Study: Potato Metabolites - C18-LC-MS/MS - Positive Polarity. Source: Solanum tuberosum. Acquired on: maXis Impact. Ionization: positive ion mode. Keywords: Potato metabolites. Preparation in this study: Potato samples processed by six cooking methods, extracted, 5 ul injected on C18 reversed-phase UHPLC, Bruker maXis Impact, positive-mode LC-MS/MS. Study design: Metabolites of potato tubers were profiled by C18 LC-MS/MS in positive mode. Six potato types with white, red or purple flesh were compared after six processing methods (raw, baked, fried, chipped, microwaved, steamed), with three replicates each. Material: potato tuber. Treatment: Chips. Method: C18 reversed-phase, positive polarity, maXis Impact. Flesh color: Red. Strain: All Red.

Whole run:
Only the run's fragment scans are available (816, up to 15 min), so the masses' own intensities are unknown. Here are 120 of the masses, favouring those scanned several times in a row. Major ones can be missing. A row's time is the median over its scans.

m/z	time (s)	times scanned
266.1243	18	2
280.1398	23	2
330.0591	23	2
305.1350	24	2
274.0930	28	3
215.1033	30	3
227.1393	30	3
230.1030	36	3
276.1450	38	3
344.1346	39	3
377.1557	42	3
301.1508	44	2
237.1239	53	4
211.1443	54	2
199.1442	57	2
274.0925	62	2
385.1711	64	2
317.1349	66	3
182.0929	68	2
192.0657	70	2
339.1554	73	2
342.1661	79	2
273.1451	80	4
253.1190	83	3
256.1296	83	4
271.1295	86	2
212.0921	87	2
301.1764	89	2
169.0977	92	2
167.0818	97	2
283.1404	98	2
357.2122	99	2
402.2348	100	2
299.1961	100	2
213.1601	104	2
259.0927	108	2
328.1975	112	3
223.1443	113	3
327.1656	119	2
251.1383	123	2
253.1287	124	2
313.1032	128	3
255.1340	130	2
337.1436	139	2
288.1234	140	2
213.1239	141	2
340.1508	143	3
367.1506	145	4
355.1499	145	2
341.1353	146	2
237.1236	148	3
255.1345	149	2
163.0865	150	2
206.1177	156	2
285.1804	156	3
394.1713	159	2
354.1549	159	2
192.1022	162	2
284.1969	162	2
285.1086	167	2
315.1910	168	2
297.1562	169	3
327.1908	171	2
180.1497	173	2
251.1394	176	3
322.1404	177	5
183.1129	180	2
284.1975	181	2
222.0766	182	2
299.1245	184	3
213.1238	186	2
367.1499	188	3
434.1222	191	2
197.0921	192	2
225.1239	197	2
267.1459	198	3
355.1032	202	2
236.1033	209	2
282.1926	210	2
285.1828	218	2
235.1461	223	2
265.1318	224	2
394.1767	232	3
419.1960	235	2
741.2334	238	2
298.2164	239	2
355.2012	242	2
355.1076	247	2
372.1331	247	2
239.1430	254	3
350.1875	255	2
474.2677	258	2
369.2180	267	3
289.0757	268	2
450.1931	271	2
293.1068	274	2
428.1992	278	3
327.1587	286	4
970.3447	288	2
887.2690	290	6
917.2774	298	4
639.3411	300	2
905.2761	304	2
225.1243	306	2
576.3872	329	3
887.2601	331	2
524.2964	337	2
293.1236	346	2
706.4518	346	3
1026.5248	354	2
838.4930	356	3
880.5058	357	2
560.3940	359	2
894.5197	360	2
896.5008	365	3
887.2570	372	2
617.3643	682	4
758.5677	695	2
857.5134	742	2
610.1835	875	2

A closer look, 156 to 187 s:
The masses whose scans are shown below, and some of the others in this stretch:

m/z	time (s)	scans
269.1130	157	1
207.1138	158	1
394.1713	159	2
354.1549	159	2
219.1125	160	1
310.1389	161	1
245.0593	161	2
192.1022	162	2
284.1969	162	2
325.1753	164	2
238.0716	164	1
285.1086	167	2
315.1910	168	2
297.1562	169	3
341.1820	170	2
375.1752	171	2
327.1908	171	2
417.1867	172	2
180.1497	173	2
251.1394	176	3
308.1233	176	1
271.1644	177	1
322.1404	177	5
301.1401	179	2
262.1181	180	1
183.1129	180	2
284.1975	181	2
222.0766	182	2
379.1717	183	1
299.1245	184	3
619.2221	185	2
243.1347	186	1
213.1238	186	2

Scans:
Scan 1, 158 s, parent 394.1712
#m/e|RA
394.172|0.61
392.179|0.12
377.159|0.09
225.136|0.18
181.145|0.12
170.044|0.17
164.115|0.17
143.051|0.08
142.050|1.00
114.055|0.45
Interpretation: C17H24N5O6+; most likely C17H23N5O6 as [M+H]+. No structure assigned. Likely class: Carboxylic acids and derivatives. A better scan would help confirm this.
Peak formulas, by exact mass: 114.055 C5H8NO2+ | 142.050 C6H8NO3+ | 170.044 C7H8NO4+ | 181.145 C9H17N4+ | 225.136 C12H19NO3+• | 394.172 C17H24N5O6+ precursor

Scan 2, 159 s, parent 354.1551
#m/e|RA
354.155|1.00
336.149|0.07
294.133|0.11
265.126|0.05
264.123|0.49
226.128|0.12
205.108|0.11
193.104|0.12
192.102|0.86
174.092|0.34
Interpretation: Composition C17H24NO7+; not identified further.
Peak formulas, by exact mass: 174.092 C11H12NO+ | 192.102 C11H14NO2+ | 205.108 C9H17O5+ | 264.123 C14H18NO4+ | 294.133 C15H20NO5+ | 354.155 C17H24NO7+ precursor

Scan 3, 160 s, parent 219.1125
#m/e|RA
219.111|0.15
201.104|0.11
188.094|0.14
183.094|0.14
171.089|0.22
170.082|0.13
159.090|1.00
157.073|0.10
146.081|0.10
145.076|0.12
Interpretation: Tentative composition C12H15N2O2+. This spectrum alone may not be enough to confirm it.

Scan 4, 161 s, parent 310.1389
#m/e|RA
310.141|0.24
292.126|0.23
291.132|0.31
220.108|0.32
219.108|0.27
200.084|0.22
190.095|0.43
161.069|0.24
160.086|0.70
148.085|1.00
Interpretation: Tentative composition C14H20N3O5+.
Peak formulas, by exact mass: 160.086 C9H10N3+ | 200.084 C13H12O2+• | 220.108 C11H14N3O2+ | 310.141 C14H20N3O5+ precursor
Structure candidates for C14H19N3O5 [M+H]+, most likely first: Cn1cc2cc(NCC(=O)C(O)C(O)C(O)CO)ccc2n1 (in silico), p=11% | OCC1OC(n2cnc(C3(CO)C=CC=CC3)n2)C(O)C1O, p=3% | not listed, p=86%

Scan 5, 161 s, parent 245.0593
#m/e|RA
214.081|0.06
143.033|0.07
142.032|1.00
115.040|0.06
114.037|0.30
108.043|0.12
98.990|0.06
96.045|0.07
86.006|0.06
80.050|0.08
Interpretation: C9H13N2O4S+; most likely C9H12N2O4S as [M+H]+. No structure assigned.
Peak formulas, by exact mass: 80.050 C5H6N+ | 86.006 C3H4NS+ | 96.045 C5H6NO+ | 98.990 C4H3OS+ | 114.037 C5H8NS+ | 142.032 C6H8NOS+

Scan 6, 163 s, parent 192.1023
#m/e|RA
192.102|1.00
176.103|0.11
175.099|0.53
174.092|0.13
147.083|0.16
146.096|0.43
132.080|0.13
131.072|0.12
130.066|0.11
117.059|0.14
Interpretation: Composition C11H14NO2+; not identified further.
Peak formulas, by exact mass: 130.066 C9H8N+ | 131.072 C9H9N+• | 132.080 C9H10N+ | 146.096 C10H12N+ | 174.092 C11H12NO+ | 175.099 C11H13NO+• | 192.102 C11H14NO2+ precursor

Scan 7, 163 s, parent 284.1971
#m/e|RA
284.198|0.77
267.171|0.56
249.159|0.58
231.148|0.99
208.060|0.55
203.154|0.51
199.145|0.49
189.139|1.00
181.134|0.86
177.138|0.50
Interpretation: C14H26N3O3+; most likely C14H25N3O3 as [M+H]+. No structure assigned. Likely class: Diazines.
Peak formulas, by exact mass: 177.138 C11H17N2+ | 181.134 C10H17N2O+ | 189.139 C12H17N2+ | 199.145 C10H19N2O2+ | 203.154 C13H19N2+ | 231.148 C14H19N2O+ | 249.159 C14H21N2O2+ | 267.171 C14H23N2O3+ | 284.198 C14H26N3O3+ precursor

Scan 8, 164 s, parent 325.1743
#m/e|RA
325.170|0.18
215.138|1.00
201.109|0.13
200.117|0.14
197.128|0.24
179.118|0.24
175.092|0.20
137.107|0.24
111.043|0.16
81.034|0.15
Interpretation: Precursor loses C6H10O4 to 179.118. Low-mass fragments fit 81.034 C5H5O+.

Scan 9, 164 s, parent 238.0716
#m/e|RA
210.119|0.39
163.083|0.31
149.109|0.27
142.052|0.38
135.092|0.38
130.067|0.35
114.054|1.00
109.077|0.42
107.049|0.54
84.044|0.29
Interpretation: Tentative composition C11H12NO5+. This spectrum alone may not be enough to confirm it. Some main peaks are unassigned, so the spectrum may be mixed.

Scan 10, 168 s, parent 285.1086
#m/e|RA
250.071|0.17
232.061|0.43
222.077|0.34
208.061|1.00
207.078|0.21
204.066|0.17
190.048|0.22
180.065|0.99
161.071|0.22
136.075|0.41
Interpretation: Precursor loses H2O + NH3 to 250.071. Formula candidates: C12H17N2O6+ 0.60. The first would be C12H16N2O6 as [M+H]+. Assuming C12H17N2O6+: assigned ions: 250.071 C12H12NO5+, 232.061 C12H10NO4+, 222.077 C11H12NO4+, 208.061 C10H10NO4+, 204.066 C11H10NO3+, 180.065 C9H10NO3+, 161.071 C9H9N2O+, 136.075 C8H10NO+.

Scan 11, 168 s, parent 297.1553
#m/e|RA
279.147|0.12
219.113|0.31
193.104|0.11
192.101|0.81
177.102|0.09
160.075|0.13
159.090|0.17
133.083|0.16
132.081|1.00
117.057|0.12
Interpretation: Tentative composition C13H21N4O4+.
Peak formulas, by exact mass: 117.057 C8H7N+• | 132.081 C9H10N+ | 159.090 C10H11N2+ | 160.075 C10H10NO+ | 177.102 C10H13N2O+ | 192.101 C11H14NO2+ | 219.113 C12H15N2O2+ | 279.147 C13H19N4O3+
Structure candidates for C13H20N4O4 [M+H]+, most likely first: COC(=O)C(CCCNC(=N)N)n1c(C=O)ccc1CO (in silico), p=15% | not listed, p=85%

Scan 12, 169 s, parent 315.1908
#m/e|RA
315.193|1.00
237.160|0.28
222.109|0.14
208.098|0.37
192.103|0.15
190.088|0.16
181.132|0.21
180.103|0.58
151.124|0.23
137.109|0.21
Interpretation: Tentative composition C15H27N2O5+. A better scan would help confirm this.

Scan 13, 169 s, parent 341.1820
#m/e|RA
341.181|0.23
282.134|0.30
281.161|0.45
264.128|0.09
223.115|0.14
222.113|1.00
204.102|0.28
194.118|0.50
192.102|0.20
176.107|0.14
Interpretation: Precursor loses C2H4O2 to 281.161. Formula candidates: C15H25N4O5+ 0.62. The first would be C15H24N4O5 as [M+H]+. Assuming C15H25N4O5+: fragment formulas: 282.134 C14H20NO5+, 281.161 C13H21N4O3+, 222.113 C12H16NO3+, 204.102 C12H14NO2+, 194.118 C11H16NO2+, 192.102 C11H14NO2+, 176.107 C11H14NO+.

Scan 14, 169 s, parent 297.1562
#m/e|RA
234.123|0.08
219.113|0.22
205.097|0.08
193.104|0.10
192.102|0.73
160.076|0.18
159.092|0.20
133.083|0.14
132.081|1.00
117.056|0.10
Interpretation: Tentative composition C13H21N4O4+.
Peak formulas, by exact mass: 117.056 C8H7N+• | 132.081 C9H10N+ | 159.092 C10H11N2+ | 160.076 C10H10NO+ | 192.102 C11H14NO2+ | 205.097 C11H13N2O2+ | 219.113 C12H15N2O2+ | 234.123 C12H16N3O2+
Structure candidates for C13H20N4O4 [M+H]+, most likely first: COC(=O)C(CCCNC(=N)N)n1c(C=O)ccc1CO (in silico), p=15% | not listed, p=85%

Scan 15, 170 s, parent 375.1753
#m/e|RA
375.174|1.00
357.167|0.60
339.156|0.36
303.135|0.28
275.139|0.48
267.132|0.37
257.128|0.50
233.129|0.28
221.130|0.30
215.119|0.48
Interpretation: C16H27N2O8+; most likely C16H26N2O8 as [M+H]+. No structure assigned.
Peak formulas, by exact mass: 215.119 C13H15N2O+ | 221.130 C12H17N2O2+ | 233.129 C13H17N2O2+ | 257.128 C15H17N2O2+ | 267.132 C13H19N2O4+ | 275.139 C15H19N2O3+ | 303.135 C16H19N2O4+ | 339.156 C16H23N2O6+ | 357.167 C16H25N2O7+ | 375.174 C16H27N2O8+ precursor

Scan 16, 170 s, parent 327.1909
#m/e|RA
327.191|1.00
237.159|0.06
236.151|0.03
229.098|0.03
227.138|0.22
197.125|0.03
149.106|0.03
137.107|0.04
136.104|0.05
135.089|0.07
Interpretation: Low-mass fragments fit 137.107 C8H13N2+. Formula candidates: C16H27N2O5+ 0.25.

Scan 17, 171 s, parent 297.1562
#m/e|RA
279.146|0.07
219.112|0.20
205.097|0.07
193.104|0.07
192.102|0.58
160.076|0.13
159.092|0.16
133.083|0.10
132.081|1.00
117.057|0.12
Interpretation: Tentative composition C13H21N4O4+.
Peak formulas, by exact mass: 117.057 C8H7N+• | 132.081 C9H10N+ | 159.092 C10H11N2+ | 160.076 C10H10NO+ | 192.102 C11H14NO2+ | 205.097 C11H13N2O2+ | 219.112 C12H15N2O2+ | 279.146 C13H19N4O3+
Structure candidates for C13H20N4O4 [M+H]+, most likely first: COC(=O)C(CCCNC(=N)N)n1c(C=O)ccc1CO (in silico), p=15% | not listed, p=85%

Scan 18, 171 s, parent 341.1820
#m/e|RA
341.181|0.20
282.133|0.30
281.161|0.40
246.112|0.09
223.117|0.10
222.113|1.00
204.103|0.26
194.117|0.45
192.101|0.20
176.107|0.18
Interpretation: Precursor loses C2H4O2 to 281.161. Formula candidates: C15H25N4O5+ 0.58. The first would be C15H24N4O5 as [M+H]+. Assuming C15H25N4O5+: assigned product ions: 282.133 C14H20NO5+, 281.161 C13H21N4O3+, 246.112 C14H16NO3+, 222.113 C12H16NO3+, 204.103 C12H14NO2+, 194.117 C11H16NO2+, 192.101 C11H14NO2+, 176.107 C11H14NO+.

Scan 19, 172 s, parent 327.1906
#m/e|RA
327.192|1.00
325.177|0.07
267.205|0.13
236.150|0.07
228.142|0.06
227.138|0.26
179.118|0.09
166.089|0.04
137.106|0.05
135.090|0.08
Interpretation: Formula candidates: C16H27N2O5+ 0.19.

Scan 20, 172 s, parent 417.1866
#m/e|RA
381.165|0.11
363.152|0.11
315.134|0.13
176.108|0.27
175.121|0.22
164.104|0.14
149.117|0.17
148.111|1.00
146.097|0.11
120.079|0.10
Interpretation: Precursor loses 2 H2O to 381.165. Low-mass fragments fit 146.097 C10H12N+. Formula candidates: C18H29N2O9+ 0.17.

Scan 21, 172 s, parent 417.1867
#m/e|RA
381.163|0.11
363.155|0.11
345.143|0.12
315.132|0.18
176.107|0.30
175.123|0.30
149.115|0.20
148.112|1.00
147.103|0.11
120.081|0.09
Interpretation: Precursor loses 2 H2O to 381.163, 3 H2O to 363.155. Low-mass fragments fit 148.112 C10H14N+, 120.081 C8H10N+.

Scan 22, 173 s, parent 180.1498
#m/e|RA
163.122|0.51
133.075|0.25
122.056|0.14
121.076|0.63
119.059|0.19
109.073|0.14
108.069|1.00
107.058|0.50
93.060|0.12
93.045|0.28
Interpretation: C10H18N3+; most likely C10H17N3 as [M+H]+. No structure assigned.
Peak formulas, by exact mass: 93.045 C5H5N2+ | 108.069 C6H8N2+• | 121.076 C7H9N2+ | 163.122 C10H15N2+
Structure candidates for C10H17N3 [M+H]+, most likely first: 4-N-(2-aminoethyl)-4-N-ethylbenzene-1,4-diamine, CCN(CCN)c1ccc(N)cc1, p=18% | not listed, p=82%

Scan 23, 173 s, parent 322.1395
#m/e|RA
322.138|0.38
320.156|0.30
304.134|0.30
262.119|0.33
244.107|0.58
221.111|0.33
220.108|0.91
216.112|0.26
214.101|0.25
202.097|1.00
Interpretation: C15H20N3O5+; most likely C15H19N3O5 as [M+H]+. No structure assigned.
Peak formulas, by exact mass: 202.097 C11H12N3O+ | 216.112 C12H14N3O+ | 220.108 C11H14N3O2+ | 244.107 C13H14N3O2+ | 262.119 C13H16N3O3+ | 322.138 C15H20N3O5+ precursor
Structure candidates for C15H19N3O5 [M+H]+, most likely first: Carboquone, COC(COC(N)=O)C1=C(N2CC2)C(=O)C(C)=C(N2CC2)C1=O, p=33% | Cc1ccc(-c2n[nH]c(C3OC(CO)C(O)C(O)C3O)n2)cc1, p=5% | CC(=O)N(C(C)=O)c1cc(N2CCOCC2)c([N+](=O)[O-])cc1C, p=4% | not listed, p=58%

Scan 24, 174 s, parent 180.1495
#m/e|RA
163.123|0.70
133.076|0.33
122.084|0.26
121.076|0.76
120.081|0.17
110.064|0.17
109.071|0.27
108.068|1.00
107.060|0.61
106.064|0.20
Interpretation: C10H18N3+; most likely C10H17N3 as [M+H]+. No structure assigned.
Peak formulas, by exact mass: 106.064 C7H8N+ | 107.060 C6H7N2+ | 108.068 C6H8N2+• | 120.081 C8H10N+ | 121.076 C7H9N2+ | 122.084 C7H10N2+• | 163.123 C10H15N2+

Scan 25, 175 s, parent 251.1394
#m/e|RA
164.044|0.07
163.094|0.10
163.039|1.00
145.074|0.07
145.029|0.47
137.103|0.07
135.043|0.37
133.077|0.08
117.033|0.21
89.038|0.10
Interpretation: [M+H]+ of C13H18N2O3; best candidate, uncertain: Caffeoyl putrescin, NCCCCNC(=O)C=Cc1ccc(O)c(O)c1.
Peak formulas, by exact mass: 89.038 C7H5+ | 117.033 C8H5O+ | 133.077 C8H9N2+ | 135.043 C8H7O2+ | 163.039 C9H7O3+
Structure candidates for C13H18N2O3 [M+H]+, most likely first: Caffeoyl putrescin, NCCCCNC(=O)C=Cc1ccc(O)c(O)c1, p=54% | not listed, p=46%

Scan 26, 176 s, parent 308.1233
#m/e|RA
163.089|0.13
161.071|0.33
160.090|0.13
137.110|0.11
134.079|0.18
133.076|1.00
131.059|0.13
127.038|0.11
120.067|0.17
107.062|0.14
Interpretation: C14H18N3O5+; most likely C14H17N3O5 as [M+H]+. No structure assigned.
Peak formulas, by exact mass: 120.067 C7H8N2+• | 127.038 C6H7O3+ | 131.059 C8H7N2+ | 133.076 C8H9N2+ | 161.071 C9H9N2O+

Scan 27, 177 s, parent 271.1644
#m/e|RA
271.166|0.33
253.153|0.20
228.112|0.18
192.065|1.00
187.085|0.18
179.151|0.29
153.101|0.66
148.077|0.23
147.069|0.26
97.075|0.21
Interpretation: Precursor loses H2O to 253.153.

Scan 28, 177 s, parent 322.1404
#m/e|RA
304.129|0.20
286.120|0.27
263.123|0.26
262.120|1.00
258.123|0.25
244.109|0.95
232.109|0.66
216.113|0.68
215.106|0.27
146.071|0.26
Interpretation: C15H20N3O5+; most likely C15H19N3O5 as [M+H]+. No structure assigned.
Peak formulas, by exact mass: 146.071 C8H8N3+ | 215.106 C14H15O2+ | 216.113 C12H14N3O+ | 232.109 C12H14N3O2+ | 244.109 C13H14N3O2+ | 258.123 C14H16N3O2+ | 262.120 C13H16N3O3+ | 286.120 C15H16N3O3+ | 304.129 C15H18N3O4+

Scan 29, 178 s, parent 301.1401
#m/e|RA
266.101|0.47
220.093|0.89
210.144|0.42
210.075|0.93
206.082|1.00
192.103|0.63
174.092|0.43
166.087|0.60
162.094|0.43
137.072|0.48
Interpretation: Composition C13H21N2O6+; not identified further.
Peak formulas, by exact mass: 137.072 C7H9N2O+ | 166.087 C9H12NO2+ | 174.092 C11H12NO+ | 192.103 C11H14NO2+ | 206.082 C11H12NO3+ | 210.075 C10H12NO4+ | 266.101 C13H16NO5+

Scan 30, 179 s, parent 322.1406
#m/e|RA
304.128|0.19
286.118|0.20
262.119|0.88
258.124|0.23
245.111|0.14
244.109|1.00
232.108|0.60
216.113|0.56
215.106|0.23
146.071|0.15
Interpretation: C15H20N3O5+; most likely C15H19N3O5 as [M+H]+. No structure assigned.
Peak formulas, by exact mass: 146.071 C8H8N3+ | 215.106 C14H15O2+ | 216.113 C12H14N3O+ | 232.108 C12H14N3O2+ | 244.109 C13H14N3O2+ | 258.124 C14H16N3O2+ | 262.119 C13H16N3O3+ | 286.118 C15H16N3O3+ | 304.128 C15H18N3O4+

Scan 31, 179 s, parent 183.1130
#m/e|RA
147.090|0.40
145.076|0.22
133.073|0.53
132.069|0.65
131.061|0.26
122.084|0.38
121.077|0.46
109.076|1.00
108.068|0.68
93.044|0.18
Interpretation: C9H15N2O2+; most likely C9H14N2O2 as [M+H]+. No structure assigned. Likely class: Diazines.
Peak formulas, by exact mass: 93.044 C5H5N2+ | 108.068 C6H8N2+• | 109.076 C6H9N2+ | 121.077 C7H9N2+ | 122.084 C7H10N2+• | 131.061 C8H7N2+ | 132.069 C8H8N2+•

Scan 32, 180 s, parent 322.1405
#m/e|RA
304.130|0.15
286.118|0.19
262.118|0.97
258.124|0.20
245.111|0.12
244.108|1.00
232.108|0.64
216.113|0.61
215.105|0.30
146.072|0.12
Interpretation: C15H20N3O5+; most likely C15H19N3O5 as [M+H]+. No structure assigned.
Peak formulas, by exact mass: 146.072 C8H8N3+ | 216.113 C12H14N3O+ | 232.108 C12H14N3O2+ | 244.108 C13H14N3O2+ | 258.124 C14H16N3O2+ | 262.118 C13H16N3O3+ | 286.118 C15H16N3O3+ | 304.130 C15H18N3O4+

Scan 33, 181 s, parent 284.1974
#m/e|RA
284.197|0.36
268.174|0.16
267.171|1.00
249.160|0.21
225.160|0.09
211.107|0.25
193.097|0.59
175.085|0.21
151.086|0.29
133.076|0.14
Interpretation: Composition C14H26N3O3+; not identified further.
Peak formulas, by exact mass: 133.076 C8H9N2+ | 151.086 C8H11N2O+ | 211.107 C10H15N2O3+ | 225.160 C12H21N2O2+ | 249.160 C14H21N2O2+ | 267.171 C14H23N2O3+ | 284.197 C14H26N3O3+ precursor

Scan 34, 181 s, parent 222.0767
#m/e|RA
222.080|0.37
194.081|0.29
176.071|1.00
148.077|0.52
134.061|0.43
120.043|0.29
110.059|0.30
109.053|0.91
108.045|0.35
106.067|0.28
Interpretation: Tentative composition C11H12NO4+.
Peak formulas, by exact mass: 108.045 C6H6NO+ | 109.053 C6H7NO+• | 120.043 C7H6NO+ | 134.061 C8H8NO+ | 148.077 C9H10NO+ | 176.071 C10H10NO2+ | 194.081 C10H12NO3+

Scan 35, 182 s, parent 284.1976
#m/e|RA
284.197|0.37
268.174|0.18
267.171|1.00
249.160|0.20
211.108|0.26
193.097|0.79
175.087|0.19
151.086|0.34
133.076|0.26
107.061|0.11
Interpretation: Composition C14H26N3O3+; not identified further.
Peak formulas, by exact mass: 107.061 C6H7N2+ | 133.076 C8H9N2+ | 151.086 C8H11N2O+ | 211.108 C10H15N2O3+ | 249.160 C14H21N2O2+ | 267.171 C14H23N2O3+ | 284.197 C14H26N3O3+ precursor

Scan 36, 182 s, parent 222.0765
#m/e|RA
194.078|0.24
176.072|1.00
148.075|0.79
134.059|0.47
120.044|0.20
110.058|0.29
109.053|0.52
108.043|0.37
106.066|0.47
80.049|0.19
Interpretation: C11H12NO4+; most likely C11H11NO4 as [M+H]+. No structure assigned.

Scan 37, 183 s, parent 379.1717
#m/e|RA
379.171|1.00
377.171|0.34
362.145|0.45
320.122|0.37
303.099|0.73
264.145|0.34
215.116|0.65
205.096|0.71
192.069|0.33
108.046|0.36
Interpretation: Precursor loses NH3 to 362.145. Low-mass fragments fit 108.046 C6H6NO+.

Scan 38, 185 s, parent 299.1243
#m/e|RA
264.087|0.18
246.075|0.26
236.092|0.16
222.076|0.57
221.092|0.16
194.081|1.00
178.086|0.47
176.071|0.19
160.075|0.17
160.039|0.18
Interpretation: Tentative composition C13H19N2O6+.
Peak formulas, by exact mass: 160.039 C9H6NO2+ | 160.075 C10H10NO+ | 176.071 C10H10NO2+ | 178.086 C10H12NO2+ | 194.081 C10H12NO3+ | 221.092 C11H13N2O3+ | 222.076 C11H12NO4+ | 236.092 C12H14NO4+ | 246.075 C13H12NO4+ | 264.087 C13H14NO5+

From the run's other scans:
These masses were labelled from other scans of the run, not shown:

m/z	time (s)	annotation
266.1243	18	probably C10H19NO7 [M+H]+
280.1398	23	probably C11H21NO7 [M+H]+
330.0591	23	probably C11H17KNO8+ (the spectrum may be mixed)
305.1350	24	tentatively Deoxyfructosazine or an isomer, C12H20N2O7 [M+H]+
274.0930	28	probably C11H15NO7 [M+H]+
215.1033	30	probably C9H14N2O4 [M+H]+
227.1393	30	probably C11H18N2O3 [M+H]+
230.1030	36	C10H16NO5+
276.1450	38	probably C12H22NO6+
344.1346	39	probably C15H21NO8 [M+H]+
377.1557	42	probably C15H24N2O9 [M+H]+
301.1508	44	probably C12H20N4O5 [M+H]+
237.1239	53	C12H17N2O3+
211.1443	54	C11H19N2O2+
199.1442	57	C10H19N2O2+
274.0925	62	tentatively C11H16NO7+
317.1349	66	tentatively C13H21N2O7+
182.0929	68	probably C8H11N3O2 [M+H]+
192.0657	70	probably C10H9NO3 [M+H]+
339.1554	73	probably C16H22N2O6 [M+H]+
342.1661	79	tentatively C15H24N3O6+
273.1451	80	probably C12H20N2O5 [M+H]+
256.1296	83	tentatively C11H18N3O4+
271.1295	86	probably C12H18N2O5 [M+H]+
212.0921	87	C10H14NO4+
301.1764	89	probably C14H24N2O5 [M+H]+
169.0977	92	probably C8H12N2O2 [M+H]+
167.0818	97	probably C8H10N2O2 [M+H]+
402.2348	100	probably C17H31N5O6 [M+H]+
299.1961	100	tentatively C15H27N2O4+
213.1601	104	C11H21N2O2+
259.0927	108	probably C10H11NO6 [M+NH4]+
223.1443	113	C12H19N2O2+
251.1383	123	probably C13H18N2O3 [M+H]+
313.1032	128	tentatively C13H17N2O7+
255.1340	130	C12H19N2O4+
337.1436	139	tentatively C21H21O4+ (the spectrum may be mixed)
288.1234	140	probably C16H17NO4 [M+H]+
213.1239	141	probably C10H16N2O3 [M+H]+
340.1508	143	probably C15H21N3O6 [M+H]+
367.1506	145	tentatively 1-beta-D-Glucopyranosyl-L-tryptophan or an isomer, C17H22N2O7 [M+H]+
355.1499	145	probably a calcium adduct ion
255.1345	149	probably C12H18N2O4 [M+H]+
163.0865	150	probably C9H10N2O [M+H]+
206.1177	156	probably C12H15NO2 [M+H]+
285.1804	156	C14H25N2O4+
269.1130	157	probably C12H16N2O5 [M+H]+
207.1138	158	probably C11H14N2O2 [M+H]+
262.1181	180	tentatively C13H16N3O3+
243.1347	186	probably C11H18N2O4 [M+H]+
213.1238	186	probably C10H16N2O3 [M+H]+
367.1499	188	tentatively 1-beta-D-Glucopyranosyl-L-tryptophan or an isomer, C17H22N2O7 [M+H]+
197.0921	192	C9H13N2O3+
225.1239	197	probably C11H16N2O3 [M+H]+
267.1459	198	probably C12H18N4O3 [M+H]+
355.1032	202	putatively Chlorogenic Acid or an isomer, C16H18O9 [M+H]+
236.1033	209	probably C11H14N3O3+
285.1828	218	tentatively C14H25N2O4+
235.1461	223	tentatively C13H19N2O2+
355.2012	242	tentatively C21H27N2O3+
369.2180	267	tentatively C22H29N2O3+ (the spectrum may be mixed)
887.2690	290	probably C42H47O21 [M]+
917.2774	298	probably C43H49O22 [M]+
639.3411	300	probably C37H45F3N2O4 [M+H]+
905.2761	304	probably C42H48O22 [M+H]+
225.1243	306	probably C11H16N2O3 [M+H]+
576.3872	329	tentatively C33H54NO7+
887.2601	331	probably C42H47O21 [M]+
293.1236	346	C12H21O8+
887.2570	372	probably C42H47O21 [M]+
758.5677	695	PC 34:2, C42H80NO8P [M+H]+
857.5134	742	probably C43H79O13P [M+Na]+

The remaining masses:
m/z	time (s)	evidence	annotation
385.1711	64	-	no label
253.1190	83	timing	probably [M+H-H2O]+ of the molecule that gives 271.1295 (C12H18N2O5)
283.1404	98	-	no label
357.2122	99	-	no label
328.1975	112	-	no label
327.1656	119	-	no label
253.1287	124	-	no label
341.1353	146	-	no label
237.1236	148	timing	probably [M+H-H2O]+ of the molecule that gives 255.1345 (C12H18N2O4)
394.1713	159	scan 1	probably C17H23N5O6 [M+H]+
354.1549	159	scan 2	C17H24NO7+
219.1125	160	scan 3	tentatively C12H15N2O2+
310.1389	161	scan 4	tentatively C14H20N3O5+
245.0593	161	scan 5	probably C9H12N2O4S [M+H]+
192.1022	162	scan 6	C11H14NO2+
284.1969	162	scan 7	probably C14H25N3O3 [M+H]+
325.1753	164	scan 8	no label
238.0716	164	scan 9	tentatively C11H12NO5+ (the spectrum may be mixed)
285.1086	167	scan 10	no label
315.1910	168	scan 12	tentatively C15H27N2O5+
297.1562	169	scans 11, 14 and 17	tentatively C13H21N4O4+
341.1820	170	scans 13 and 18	no label
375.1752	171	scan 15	probably C16H26N2O8 [M+H]+
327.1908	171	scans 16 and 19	no label
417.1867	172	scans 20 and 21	no label
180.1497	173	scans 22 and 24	probably C10H17N3 [M+H]+
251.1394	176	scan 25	tentatively Caffeoyl putrescin, C13H18N2O3 [M+H]+
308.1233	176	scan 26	probably C14H17N3O5 [M+H]+
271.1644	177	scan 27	no label
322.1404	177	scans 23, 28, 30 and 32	probably C15H19N3O5 [M+H]+
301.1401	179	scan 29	C13H21N2O6+
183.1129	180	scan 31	probably C9H14N2O2 [M+H]+
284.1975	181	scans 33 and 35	C14H26N3O3+
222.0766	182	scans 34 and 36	probably C11H11NO4 [M+H]+
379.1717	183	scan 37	no label
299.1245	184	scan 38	tentatively C13H19N2O6+
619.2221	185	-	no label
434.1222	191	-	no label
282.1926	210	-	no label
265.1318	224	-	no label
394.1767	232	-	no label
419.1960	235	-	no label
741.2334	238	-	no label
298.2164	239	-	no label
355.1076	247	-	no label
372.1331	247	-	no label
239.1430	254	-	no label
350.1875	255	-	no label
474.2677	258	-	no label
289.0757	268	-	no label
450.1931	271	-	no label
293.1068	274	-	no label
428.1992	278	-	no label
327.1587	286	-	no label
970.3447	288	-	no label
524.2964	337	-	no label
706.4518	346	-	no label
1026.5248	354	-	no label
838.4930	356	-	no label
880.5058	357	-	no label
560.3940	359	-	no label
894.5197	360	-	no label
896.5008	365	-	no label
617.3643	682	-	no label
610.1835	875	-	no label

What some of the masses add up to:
- At 86 s, 2 masses probably come from one molecule, C12H18N2O5: 271.1295 [M+H]+ and 253.1190 [M+H-H2O]+.
- At 149 s, 2 masses probably come from one molecule, C12H18N2O4: 255.1345 [M+H]+ and 237.1236 [M+H-H2O]+.